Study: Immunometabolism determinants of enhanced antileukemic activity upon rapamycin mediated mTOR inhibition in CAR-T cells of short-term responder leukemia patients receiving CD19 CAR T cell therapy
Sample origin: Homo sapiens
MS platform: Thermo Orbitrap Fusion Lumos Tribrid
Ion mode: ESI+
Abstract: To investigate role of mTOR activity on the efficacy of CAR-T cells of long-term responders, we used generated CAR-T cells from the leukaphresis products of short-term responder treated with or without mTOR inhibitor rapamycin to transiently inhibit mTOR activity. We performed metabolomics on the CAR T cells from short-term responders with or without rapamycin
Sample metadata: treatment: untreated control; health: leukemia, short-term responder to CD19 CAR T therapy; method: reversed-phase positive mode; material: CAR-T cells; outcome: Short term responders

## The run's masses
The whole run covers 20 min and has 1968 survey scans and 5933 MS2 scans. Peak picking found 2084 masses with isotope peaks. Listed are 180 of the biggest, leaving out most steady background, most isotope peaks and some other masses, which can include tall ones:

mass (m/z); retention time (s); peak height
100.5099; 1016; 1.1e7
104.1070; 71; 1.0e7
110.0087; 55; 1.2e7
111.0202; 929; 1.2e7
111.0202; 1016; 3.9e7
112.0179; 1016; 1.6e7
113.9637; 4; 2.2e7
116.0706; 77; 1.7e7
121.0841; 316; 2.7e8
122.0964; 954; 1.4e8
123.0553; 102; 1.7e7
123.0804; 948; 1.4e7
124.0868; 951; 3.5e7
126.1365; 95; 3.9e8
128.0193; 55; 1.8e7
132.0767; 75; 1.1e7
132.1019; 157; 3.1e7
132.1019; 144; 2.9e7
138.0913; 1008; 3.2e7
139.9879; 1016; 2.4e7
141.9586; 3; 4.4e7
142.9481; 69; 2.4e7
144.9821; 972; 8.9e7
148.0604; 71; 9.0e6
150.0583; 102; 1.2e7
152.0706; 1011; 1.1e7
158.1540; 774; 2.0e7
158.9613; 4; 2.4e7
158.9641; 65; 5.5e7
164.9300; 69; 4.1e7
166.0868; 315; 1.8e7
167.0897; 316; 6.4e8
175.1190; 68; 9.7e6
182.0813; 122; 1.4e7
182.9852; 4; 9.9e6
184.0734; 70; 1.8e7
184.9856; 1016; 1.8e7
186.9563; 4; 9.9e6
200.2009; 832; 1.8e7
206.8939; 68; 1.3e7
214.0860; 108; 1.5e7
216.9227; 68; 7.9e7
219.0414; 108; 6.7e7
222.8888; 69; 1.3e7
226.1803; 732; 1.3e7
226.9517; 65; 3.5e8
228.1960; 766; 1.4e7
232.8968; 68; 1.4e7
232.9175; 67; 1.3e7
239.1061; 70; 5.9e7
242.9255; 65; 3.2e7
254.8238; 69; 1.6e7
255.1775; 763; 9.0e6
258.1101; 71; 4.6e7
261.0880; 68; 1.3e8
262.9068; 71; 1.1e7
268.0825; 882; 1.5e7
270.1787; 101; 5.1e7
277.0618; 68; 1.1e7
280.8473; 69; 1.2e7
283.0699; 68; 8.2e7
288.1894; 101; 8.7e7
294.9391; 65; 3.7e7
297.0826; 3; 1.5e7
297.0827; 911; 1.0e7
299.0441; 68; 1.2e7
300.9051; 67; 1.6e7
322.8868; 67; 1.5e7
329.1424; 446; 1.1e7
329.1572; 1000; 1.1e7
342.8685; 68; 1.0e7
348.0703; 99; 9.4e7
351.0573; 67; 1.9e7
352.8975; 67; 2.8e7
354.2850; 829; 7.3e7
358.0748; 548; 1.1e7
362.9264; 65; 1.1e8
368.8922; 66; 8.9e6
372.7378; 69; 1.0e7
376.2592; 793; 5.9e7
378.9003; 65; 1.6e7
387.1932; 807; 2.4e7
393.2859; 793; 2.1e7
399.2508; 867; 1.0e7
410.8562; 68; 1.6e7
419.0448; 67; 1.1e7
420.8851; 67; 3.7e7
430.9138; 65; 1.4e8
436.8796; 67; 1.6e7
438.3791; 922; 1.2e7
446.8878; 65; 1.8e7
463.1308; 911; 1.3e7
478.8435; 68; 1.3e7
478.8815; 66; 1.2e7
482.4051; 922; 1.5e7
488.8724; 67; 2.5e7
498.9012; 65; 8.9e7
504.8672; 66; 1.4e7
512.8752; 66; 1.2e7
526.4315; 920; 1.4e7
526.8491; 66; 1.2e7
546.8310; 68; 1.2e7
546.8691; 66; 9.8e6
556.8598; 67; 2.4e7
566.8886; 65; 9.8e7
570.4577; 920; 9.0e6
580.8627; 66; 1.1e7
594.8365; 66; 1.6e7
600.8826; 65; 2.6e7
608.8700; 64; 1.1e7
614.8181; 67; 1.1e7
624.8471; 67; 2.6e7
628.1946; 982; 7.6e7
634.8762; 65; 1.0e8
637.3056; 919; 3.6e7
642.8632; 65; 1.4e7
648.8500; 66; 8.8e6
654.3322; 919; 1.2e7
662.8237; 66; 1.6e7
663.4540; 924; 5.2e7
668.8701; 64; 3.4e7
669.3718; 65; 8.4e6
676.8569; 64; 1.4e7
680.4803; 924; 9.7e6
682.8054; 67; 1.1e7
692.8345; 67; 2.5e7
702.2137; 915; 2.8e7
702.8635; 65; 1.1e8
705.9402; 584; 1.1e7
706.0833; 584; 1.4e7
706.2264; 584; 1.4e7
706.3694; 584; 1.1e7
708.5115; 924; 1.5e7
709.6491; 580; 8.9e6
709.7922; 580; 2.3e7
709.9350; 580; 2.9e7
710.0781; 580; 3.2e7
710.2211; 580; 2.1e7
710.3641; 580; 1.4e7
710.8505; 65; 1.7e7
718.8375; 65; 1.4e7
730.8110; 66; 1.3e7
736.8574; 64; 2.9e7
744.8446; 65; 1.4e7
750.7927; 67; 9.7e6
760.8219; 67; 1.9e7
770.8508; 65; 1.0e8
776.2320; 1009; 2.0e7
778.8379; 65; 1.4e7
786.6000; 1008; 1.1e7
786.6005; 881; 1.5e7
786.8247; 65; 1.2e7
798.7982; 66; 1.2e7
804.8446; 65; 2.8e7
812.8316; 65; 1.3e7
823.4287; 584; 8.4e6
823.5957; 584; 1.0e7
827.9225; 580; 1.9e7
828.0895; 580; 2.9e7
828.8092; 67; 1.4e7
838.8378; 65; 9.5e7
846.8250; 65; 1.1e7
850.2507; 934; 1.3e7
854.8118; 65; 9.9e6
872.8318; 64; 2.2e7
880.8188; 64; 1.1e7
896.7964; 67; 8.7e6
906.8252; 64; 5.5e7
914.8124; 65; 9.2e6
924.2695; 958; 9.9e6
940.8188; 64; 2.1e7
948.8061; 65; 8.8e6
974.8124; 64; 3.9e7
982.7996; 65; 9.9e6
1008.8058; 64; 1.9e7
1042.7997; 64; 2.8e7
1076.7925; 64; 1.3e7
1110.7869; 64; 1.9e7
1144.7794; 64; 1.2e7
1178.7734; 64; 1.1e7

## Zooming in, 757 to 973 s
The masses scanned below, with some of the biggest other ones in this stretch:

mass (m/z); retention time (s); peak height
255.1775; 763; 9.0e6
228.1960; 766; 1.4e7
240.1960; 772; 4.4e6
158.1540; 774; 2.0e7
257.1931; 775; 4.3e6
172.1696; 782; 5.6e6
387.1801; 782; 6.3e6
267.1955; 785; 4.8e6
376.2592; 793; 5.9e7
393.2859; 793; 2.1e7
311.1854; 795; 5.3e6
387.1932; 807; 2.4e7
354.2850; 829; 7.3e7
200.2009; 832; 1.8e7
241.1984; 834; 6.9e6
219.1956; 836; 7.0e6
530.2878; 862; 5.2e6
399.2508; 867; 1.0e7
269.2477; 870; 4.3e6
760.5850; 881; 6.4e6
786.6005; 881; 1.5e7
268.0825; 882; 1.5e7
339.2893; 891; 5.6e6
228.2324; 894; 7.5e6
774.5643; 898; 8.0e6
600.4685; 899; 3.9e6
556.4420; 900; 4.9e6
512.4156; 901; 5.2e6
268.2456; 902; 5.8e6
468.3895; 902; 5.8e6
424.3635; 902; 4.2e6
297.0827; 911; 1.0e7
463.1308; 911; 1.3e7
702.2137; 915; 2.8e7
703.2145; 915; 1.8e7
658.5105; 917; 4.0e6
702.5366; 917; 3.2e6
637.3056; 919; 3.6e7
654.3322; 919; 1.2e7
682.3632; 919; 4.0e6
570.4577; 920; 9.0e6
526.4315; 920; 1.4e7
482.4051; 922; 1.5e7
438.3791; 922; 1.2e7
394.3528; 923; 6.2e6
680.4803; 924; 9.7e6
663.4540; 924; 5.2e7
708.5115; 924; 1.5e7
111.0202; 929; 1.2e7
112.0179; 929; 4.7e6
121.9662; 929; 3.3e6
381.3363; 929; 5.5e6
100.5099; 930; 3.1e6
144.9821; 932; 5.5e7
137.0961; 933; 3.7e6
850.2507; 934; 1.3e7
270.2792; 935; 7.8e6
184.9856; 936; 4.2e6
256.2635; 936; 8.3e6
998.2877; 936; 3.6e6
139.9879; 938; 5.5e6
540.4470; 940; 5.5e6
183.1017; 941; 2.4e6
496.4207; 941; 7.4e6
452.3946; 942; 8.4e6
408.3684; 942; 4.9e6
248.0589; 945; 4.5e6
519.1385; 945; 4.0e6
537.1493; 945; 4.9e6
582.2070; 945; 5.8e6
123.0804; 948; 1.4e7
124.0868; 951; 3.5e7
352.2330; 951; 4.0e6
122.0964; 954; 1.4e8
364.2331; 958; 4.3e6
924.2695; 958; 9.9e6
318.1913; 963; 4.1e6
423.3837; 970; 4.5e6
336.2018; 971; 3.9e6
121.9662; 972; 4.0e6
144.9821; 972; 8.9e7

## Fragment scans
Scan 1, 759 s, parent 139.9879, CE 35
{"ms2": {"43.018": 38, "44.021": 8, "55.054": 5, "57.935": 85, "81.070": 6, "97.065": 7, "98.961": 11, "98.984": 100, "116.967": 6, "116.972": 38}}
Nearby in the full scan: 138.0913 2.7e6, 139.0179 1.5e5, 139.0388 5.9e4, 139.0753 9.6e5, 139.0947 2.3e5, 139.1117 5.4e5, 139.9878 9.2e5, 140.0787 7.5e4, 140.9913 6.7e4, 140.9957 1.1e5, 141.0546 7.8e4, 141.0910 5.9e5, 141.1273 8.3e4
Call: Likely inorganic or metal-containing ion. This scan alone may not settle the call.

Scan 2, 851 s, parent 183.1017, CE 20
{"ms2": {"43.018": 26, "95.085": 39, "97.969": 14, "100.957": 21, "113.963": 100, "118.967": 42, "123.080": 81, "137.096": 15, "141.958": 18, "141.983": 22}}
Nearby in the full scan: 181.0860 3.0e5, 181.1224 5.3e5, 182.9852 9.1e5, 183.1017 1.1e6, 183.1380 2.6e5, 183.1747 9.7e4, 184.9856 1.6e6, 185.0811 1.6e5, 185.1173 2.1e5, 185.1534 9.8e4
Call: Ion C10H15O3+, likely [M+H]+ of C10H14O3; structure open. Some main peaks are unassigned, so the spectrum may be mixed. The spectrum may be mixed.

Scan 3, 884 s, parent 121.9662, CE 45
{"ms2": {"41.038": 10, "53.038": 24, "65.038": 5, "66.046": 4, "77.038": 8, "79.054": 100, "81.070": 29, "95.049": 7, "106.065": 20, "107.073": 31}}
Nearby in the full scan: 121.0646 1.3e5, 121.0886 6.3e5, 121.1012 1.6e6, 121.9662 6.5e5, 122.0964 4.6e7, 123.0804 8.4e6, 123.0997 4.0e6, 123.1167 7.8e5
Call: Formula: undetermined. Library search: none. The spectrum may be mixed.

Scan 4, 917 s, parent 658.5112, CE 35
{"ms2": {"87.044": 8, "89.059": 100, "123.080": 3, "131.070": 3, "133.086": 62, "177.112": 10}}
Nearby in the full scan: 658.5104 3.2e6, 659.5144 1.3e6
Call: Ion C33H72NO11+, likely [M+NH4]+ of C33H68O11; structure open. Likely class: Organooxygen compounds.
Possible structures for C33H68O11 [M+NH4]+ (probability):
C13-Alcohol-10-ethoxylate, CCCCCCCCCCCCCOCCOCCOCCOCCOCCOCCOCCOCCOCCOCCO, p=0.23
CCCCCCCCCCCC(C)OCCOCCOCCOCCOCCOCCOCCOCCOCCOCCO, p=0.20
CC(C)CCCCCCCCCCOCCOCCOCCOCCOCCOCCOCCOCCOCCOCCO, p=0.05
other, p=0.52
Peak assignments:
m/z 87.044 C4H7O2+
m/z 89.059 C4H9O2+
m/z 133.086 C6H13O3+
m/z 177.112 C8H17O4+

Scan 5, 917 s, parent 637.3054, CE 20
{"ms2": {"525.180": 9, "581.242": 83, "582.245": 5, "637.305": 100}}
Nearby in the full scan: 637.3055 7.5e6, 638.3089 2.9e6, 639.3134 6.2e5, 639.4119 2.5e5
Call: Losses from the precursor: C4H8 to 581.242. Tentative formulas, best first: C29H49O15+ 0.46. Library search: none.

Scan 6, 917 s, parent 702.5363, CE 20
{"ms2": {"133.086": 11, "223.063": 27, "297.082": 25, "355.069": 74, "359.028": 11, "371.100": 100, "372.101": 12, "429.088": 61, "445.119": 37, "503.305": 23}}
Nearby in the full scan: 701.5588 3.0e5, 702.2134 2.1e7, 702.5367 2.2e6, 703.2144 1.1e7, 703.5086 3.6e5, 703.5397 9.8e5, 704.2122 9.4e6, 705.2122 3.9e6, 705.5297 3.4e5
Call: Likely siloxane background ion. The spectrum may be mixed.

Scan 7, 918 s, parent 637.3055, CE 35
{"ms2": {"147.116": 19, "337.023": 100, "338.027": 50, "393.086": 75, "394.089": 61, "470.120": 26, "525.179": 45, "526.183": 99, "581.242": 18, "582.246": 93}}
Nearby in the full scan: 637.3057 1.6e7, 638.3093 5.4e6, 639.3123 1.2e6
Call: Best ion formula, uncertain: C33H51O8P2+.

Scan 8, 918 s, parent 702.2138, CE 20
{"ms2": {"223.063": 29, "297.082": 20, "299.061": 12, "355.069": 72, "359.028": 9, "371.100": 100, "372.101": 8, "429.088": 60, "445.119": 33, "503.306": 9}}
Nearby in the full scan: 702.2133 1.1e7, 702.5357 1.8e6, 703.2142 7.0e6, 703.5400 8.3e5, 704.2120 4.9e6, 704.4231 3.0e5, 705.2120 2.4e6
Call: Likely siloxane background ion.

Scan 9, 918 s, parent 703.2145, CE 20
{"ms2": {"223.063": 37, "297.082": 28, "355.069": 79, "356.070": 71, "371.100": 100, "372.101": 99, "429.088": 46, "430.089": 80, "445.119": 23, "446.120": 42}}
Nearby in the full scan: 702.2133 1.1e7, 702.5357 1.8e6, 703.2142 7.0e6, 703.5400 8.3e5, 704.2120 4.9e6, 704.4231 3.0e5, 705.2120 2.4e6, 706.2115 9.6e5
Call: Formula: undetermined. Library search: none.

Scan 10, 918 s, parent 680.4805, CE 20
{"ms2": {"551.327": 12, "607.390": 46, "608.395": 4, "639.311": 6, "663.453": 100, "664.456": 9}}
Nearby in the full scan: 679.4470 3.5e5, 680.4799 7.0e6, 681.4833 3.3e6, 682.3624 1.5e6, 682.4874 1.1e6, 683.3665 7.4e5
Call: [M+NH4]+ of C42H63O4P, probably Tris(2,4-di-tert-butylphenyl)phosphate, CC(C)(C)c1ccc(OP(=O)(Oc2ccc(C(C)(C)C)cc2C(C)(C)C)Oc2ccc(C(C)(C)C)cc2C(C)(C)C)c(C(C)(C)C)c1. Likely class: Organic phosphoric acids and derivatives. This ion alone may not settle the call.
Peak assignments:
m/z 551.327 C34H48O4P+
m/z 607.390 C38H56O4P+ (C4H11N lost)
m/z 663.453 C42H64O4P+ (NH3 lost)

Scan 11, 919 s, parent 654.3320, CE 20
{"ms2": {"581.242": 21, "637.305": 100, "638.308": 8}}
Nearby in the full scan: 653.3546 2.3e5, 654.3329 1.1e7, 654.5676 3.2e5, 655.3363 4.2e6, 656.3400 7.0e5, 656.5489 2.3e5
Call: Best ion formula, uncertain: C33H54NO8P2+. The call may need more than this one scan.
Possible structures for C33H50O8P2 [M+NH4]+ (probability):
CC(C)(C)c1ccc(OP2(=O)OCC3(CO2)COP(=O)(Oc2ccc(C(C)(C)C)cc2C(C)(C)C)OC3)c(C(C)(C)C)c1, p=0.30
other, p=0.70
Peak assignments:
m/z 581.242 C29H43O8P2+ (C4H11N lost)
m/z 637.305 C33H51O8P2+ (NH3 lost)

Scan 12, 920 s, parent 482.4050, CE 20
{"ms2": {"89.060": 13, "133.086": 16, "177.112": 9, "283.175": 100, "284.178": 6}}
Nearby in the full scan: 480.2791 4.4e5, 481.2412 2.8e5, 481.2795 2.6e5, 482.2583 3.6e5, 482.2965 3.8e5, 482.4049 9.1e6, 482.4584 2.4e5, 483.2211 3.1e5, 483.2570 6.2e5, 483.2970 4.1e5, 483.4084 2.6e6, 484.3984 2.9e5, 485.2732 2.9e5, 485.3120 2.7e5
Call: Ion C25H56NO7+, likely [M+NH4]+ of C25H52O7; structure open.
Possible structures for C25H52O7 [M+NH4]+ (probability):
CCCCCCCCCCCCCOCCOCCOCCOCCOCCOCCO, p=0.24
CCCCCCCCCCCC(C)OCCOCCOCCOCCOCCOCCO (in silico), p=0.08
other, p=0.68
Peak assignments:
m/z 283.175 C12H27O7+

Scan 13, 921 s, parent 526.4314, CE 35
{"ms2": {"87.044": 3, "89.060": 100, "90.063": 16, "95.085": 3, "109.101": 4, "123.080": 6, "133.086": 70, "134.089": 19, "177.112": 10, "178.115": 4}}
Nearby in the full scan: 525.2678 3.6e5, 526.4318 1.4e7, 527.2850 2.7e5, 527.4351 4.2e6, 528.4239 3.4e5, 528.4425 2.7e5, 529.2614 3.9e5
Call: Ion C27H60NO8+, likely [M+NH4]+ of C27H56O8; structure open.
Possible structures for C27H56O8 [M+NH4]+ (probability):
CCCCCCCCCCCCCOCCOCCOCCOCCOCCOCCOCCO, p=0.18
CCCCCCCCCCCC(C)OCCOCCOCCOCCOCCOCCOCCO (in silico), p=0.06
other, p=0.76
Peak assignments:
m/z 123.080 C8H11O+

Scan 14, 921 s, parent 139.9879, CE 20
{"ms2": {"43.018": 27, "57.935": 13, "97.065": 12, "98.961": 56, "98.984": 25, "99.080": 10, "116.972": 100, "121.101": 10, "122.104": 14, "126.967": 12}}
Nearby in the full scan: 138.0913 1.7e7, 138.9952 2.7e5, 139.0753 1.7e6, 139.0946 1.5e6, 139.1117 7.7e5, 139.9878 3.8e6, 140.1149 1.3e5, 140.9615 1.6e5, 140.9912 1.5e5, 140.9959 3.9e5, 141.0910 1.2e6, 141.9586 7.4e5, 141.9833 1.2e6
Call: Likely inorganic or metal-containing ion.

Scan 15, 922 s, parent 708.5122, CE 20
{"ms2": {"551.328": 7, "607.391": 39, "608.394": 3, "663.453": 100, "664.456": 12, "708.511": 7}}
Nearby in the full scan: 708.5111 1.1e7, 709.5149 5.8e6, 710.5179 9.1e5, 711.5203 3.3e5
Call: Losses from the precursor: C2H7N to 663.453. Tentative formulas, best first: C44H71NO4P+ 0.09. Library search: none.

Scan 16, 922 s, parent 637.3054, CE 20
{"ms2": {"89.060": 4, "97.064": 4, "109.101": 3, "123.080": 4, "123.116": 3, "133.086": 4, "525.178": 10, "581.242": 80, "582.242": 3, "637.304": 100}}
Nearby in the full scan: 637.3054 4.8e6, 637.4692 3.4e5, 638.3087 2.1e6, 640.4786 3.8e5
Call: Losses from the precursor: C4H8 to 581.242. Small ions: 97.064 C6H9O+, 89.060 C4H9O2+. Formula: undetermined. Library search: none.

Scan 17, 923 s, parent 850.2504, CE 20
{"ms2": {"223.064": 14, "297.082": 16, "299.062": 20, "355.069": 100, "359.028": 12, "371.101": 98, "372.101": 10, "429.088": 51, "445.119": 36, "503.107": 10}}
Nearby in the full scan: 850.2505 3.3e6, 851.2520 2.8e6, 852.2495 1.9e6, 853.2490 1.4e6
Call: Likely siloxane background ion.

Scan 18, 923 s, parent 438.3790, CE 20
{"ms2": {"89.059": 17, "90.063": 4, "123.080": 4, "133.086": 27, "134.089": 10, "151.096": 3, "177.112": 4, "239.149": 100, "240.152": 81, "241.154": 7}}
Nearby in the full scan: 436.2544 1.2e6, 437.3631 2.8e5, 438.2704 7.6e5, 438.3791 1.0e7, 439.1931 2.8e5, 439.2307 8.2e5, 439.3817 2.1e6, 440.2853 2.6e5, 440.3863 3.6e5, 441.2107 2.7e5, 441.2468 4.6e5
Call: Ion C23H52NO6+, likely [M+NH4]+ of C23H48O6; structure open. Likely class: Organooxygen compounds.
Possible structures for C23H48O6 [M+NH4]+ (probability):
2-[2-[2-[2-(2-tridecoxyethoxy)ethoxy]ethoxy]ethoxy]ethanol, CCCCCCCCCCCCCOCCOCCOCCOCCOCCO, p=0.16
CCCCCCCCCCCC(C)OCCOCCOCCOCCOCCO (in silico), p=0.12
other, p=0.72
Peak assignments:
m/z 123.080 C8H11O+
m/z 239.149 C10H23O6+

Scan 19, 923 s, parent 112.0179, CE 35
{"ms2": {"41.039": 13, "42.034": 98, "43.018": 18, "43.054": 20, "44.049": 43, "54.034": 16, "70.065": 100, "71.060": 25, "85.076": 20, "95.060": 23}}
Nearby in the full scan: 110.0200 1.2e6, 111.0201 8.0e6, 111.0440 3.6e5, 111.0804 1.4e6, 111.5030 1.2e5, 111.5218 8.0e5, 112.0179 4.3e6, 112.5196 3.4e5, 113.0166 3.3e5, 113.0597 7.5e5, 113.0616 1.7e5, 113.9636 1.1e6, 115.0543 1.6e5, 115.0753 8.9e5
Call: Formula: undetermined. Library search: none.

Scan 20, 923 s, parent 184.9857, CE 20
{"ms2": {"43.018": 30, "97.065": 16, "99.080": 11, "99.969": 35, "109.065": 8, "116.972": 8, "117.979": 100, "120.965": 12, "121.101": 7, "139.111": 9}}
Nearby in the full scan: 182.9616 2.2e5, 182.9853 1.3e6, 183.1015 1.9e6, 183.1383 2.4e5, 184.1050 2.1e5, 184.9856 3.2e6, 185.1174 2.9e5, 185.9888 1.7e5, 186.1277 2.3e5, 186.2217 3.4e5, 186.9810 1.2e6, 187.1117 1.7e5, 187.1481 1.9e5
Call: Likely inorganic or metal-containing ion. This scan alone may not settle the call.

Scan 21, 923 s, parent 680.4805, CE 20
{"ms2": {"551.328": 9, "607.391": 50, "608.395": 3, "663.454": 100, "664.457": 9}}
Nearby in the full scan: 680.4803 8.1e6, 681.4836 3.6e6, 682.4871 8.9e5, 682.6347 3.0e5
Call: [M+NH4]+ of C42H63O4P, probably Tris(2,4-di-tert-butylphenyl)phosphate, CC(C)(C)c1ccc(OP(=O)(Oc2ccc(C(C)(C)C)cc2C(C)(C)C)Oc2ccc(C(C)(C)C)cc2C(C)(C)C)c(C(C)(C)C)c1. Likely class: Organic phosphoric acids and derivatives. This ion alone may not settle the call.
Peak assignments:
m/z 551.328 C34H48O4P+
m/z 607.391 C38H56O4P+ (C4H11N lost)
m/z 663.454 C42H64O4P+ (NH3 lost)

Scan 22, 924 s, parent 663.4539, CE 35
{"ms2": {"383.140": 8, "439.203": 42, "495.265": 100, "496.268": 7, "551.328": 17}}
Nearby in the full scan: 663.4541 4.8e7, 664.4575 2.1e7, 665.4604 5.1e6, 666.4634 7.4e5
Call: Comes out with scan 10, and the two masses fit one molecule, C42H63O4P, as [M+NH4]+ there and [M+H]+ here. [M+H]+ of C42H63O4P, probably Tris(2,4-di-tert-butylphenyl)phosphate, CC(C)(C)c1ccc(OP(=O)(Oc2ccc(C(C)(C)C)cc2C(C)(C)C)Oc2ccc(C(C)(C)C)cc2C(C)(C)C)c(C(C)(C)C)c1. Likely class: Organic phosphoric acids and derivatives.
Possible structures for C42H63O4P [M+H]+ (probability):
Tris(2,4-di-tert-butylphenyl)phosphate, CC(C)(C)c1ccc(OP(=O)(Oc2ccc(C(C)(C)C)cc2C(C)(C)C)Oc2ccc(C(C)(C)C)cc2C(C)(C)C)c(C(C)(C)C)c1, p=0.82
other, p=0.18
Peak assignments:
m/z 383.140 C22H24O4P+
m/z 439.203 C26H32O4P+
m/z 495.265 C30H40O4P+
m/z 551.328 C34H48O4P+

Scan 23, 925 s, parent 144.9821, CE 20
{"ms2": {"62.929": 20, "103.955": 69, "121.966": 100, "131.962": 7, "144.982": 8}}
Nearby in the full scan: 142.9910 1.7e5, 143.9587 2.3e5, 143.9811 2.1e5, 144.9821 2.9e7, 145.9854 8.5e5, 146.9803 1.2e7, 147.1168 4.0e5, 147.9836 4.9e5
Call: Likely inorganic or metal-containing ion.

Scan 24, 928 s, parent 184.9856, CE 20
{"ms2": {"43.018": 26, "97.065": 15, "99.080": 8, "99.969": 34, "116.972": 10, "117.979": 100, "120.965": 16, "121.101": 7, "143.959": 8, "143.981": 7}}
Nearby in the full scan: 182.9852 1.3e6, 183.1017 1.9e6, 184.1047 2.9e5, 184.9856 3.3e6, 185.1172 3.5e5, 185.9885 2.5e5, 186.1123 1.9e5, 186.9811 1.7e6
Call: Likely inorganic or metal-containing ion. This scan alone may not settle the call.

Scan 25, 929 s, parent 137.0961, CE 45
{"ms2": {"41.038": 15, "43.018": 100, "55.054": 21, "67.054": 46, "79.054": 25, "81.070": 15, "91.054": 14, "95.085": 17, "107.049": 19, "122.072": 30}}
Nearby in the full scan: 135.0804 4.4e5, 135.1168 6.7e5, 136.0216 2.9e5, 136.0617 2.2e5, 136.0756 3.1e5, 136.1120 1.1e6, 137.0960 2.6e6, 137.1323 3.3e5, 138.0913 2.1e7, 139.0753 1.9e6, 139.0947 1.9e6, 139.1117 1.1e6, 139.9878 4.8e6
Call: Ion C9H13O+, likely [M+H]+ of C9H12O; structure open.
Peak assignments:
m/z 41.038 C3H5+ (C6H8O lost)
m/z 43.018 C2H3O+ (C7H10 lost)
m/z 55.054 C4H7+ (C5H6O lost)
m/z 67.054 C5H7+ (C4H6O lost)
m/z 79.054 C6H7+ (C3H6O lost)
m/z 81.070 C6H9+ (C3H4O lost)
m/z 91.054 C7H7+ (C2H6O lost)
m/z 95.085 C7H11+ (C2H2O lost)
m/z 107.049 C7H7O+ (C2H6 lost)
m/z 122.072 C8H10O+•

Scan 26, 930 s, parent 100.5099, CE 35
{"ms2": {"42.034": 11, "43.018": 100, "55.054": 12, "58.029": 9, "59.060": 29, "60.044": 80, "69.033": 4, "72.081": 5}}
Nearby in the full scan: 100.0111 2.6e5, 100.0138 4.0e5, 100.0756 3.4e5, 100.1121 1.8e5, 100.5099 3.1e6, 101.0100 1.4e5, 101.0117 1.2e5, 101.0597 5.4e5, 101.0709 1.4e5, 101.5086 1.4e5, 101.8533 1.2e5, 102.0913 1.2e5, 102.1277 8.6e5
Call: Formula: undetermined. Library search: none.

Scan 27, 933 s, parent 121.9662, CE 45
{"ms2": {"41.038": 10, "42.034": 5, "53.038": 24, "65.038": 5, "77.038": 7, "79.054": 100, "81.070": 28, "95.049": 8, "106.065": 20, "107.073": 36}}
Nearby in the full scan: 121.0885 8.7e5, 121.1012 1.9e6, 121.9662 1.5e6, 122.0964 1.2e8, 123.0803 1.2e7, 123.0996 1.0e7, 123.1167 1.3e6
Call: Formula: undetermined. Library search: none. The spectrum may be mixed.

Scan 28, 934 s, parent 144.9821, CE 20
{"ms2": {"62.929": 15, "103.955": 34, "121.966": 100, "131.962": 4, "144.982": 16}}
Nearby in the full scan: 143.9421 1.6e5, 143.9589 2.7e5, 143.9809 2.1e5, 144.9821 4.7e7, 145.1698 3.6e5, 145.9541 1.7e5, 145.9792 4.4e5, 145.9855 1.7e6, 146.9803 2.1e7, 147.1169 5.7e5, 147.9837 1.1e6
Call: Likely inorganic or metal-containing ion.

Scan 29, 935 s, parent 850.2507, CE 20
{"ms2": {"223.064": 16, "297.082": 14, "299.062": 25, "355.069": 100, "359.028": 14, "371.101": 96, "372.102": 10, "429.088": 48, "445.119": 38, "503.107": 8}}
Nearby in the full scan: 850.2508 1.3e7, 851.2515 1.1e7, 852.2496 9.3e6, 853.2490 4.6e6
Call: Likely siloxane background ion.

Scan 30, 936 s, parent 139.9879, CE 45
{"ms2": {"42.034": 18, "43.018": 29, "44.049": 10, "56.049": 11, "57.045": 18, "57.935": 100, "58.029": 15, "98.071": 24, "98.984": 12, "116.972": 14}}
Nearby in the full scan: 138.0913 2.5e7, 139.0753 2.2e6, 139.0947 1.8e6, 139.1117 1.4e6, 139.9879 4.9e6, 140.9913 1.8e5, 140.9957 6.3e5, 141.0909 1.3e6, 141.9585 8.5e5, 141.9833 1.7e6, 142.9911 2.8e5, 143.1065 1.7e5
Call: Likely inorganic or metal-containing ion. This scan alone may not settle the call.

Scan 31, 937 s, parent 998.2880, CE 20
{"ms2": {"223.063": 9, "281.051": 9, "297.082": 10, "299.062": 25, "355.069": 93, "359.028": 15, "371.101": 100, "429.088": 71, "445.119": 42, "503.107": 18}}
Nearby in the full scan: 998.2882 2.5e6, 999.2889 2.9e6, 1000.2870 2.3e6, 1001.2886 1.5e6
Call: Likely siloxane background ion.

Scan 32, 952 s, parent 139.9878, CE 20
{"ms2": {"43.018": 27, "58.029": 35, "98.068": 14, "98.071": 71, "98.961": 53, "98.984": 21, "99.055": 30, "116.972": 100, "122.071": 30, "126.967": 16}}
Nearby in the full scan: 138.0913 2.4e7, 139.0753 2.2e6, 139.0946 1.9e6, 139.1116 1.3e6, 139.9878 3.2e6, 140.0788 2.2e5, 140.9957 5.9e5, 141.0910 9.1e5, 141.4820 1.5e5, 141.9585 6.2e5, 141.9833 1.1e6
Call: Likely inorganic or metal-containing ion. This scan alone may not settle the call.

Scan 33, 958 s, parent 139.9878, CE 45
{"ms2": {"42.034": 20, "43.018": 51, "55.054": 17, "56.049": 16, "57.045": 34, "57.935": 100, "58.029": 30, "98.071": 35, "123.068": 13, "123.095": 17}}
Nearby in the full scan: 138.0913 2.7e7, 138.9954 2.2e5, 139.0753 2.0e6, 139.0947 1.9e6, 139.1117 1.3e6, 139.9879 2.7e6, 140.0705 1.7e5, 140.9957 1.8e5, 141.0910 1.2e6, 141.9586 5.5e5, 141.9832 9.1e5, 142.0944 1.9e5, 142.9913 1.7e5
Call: Likely inorganic or metal-containing ion. This scan alone may not settle the call.

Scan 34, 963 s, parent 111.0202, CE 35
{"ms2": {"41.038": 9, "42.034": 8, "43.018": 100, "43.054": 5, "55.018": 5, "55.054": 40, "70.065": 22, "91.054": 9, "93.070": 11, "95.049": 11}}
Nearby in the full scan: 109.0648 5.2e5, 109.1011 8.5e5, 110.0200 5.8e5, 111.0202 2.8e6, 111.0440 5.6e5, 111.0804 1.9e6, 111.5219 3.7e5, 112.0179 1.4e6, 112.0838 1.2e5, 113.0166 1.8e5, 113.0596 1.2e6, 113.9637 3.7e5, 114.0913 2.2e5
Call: Small ions: 55.018 C3H3O+, 43.054 C3H7+, 43.018 C2H3O+. Formula: undetermined. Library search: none. The spectrum may be mixed.

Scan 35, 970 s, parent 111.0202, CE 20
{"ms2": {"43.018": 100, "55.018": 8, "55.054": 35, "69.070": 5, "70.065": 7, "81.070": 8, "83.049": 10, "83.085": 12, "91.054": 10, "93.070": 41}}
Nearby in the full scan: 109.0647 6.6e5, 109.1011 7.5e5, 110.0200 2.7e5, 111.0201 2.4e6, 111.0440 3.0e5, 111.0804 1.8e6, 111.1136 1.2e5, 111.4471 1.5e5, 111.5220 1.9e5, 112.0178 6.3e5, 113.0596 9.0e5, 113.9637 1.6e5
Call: Small ions: 55.018 C3H3O+, 43.018 C2H3O+. Formula: undetermined. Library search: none. The spectrum may be mixed.

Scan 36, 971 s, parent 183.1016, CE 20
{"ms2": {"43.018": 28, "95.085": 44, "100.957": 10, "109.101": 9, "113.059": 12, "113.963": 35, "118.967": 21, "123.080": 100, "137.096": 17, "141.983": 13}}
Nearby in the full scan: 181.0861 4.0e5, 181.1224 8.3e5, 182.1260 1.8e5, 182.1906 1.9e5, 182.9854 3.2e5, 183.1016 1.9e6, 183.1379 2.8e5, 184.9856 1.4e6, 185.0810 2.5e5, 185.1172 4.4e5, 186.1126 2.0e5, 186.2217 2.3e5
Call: Ion C10H15O3+, likely [M+H]+ of C10H14O3; structure open.
Peak assignments:
m/z 43.018 C2H3O+
m/z 95.085 C7H11+ (C3H4O3 lost)
m/z 109.101 C8H13+ (C2H2O3 lost)
m/z 113.059 C6H9O2+ (C4H6O lost)
m/z 123.080 C8H11O+ (C2H4O2 lost)
m/z 137.096 C9H13O+ (CH2O2 lost)

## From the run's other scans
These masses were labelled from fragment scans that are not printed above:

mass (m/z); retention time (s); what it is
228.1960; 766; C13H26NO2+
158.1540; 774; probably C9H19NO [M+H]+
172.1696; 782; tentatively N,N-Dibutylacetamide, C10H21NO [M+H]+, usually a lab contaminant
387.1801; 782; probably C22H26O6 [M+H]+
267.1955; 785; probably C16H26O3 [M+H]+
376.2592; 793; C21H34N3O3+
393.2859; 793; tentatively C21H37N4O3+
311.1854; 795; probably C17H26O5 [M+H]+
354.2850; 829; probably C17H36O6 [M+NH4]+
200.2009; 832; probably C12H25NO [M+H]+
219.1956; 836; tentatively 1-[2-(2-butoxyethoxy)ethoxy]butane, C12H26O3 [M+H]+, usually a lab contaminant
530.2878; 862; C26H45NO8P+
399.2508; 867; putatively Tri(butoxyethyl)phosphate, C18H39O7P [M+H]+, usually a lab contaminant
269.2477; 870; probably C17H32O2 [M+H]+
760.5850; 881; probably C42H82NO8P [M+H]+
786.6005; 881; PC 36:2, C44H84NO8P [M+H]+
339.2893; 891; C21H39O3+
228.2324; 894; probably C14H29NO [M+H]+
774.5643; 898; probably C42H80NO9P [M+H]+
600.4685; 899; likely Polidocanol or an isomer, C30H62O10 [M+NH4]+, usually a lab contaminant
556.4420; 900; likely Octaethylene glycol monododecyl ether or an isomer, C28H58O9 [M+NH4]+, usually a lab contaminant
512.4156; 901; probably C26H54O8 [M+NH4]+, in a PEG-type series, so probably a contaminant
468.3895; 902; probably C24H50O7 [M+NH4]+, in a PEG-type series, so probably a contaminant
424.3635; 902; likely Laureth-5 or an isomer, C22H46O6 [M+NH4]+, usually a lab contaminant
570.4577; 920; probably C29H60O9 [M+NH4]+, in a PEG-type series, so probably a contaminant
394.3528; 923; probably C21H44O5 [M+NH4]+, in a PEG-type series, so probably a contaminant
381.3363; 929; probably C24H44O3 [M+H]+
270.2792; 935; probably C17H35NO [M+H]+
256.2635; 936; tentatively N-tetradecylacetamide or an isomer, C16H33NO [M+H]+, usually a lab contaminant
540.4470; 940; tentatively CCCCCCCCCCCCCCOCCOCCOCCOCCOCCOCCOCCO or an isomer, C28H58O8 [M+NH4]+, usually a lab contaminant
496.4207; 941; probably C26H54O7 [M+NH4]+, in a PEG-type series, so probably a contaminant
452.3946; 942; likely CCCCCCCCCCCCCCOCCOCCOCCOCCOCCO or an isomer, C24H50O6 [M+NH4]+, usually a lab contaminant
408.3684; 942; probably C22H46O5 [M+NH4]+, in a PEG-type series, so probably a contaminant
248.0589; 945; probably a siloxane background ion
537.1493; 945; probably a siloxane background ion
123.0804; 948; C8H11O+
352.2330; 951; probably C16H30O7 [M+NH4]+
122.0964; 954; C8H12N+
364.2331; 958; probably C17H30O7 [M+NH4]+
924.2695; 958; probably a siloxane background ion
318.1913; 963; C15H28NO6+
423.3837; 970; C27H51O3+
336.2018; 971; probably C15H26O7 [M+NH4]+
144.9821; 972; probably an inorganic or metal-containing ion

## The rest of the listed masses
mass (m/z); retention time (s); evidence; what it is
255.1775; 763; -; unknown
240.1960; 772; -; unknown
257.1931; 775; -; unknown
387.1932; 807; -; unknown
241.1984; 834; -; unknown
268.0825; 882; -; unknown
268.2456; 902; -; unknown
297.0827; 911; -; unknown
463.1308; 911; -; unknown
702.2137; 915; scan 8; probably a siloxane background ion
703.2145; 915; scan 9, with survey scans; probably an isotope peak of 702.2137
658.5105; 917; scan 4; probably C33H68O11 [M+NH4]+
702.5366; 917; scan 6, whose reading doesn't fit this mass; unknown
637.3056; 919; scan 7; tentatively C33H51O8P2+
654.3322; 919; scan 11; tentatively C33H54NO8P2+
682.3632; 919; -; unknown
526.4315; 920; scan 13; probably C27H56O8 [M+NH4]+, in a PEG-type series, so probably a contaminant
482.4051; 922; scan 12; probably C25H52O7 [M+NH4]+, in a PEG-type series, so probably a contaminant
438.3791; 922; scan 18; probably C23H48O6 [M+NH4]+, in a PEG-type series, so probably a contaminant
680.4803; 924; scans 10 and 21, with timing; probably [M+NH4]+ of the molecule that gives 663.4540 (likely Tris(2,4-di-tert-butylphenyl)phosphate), usually a lab contaminant
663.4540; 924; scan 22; likely Tris(2,4-di-tert-butylphenyl)phosphate, C42H63O4P [M+H]+, usually a lab contaminant
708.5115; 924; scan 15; unknown
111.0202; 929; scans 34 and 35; unknown
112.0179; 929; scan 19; unknown
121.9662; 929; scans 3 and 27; unknown
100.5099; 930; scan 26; unknown
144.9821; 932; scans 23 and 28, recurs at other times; probably an inorganic or metal-containing ion (perhaps background, or a peak's tail)
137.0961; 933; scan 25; probably C9H12O [M+H]+
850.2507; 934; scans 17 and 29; probably a siloxane background ion
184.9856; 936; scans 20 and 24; probably an inorganic or metal-containing ion
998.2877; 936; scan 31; probably a siloxane background ion
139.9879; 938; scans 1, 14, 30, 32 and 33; probably an inorganic or metal-containing ion
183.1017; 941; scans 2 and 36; probably C10H14O3 [M+H]+ (the spectrum may be mixed)
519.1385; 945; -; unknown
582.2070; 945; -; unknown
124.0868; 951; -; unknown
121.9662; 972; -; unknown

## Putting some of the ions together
- At 924 s, 2 masses probably come from one molecule, likely Tris(2,4-di-tert-butylphenyl)phosphate (C42H63O4P), usually a lab contaminant: 663.4540 [M+H]+ and 680.4803 [M+NH4]+.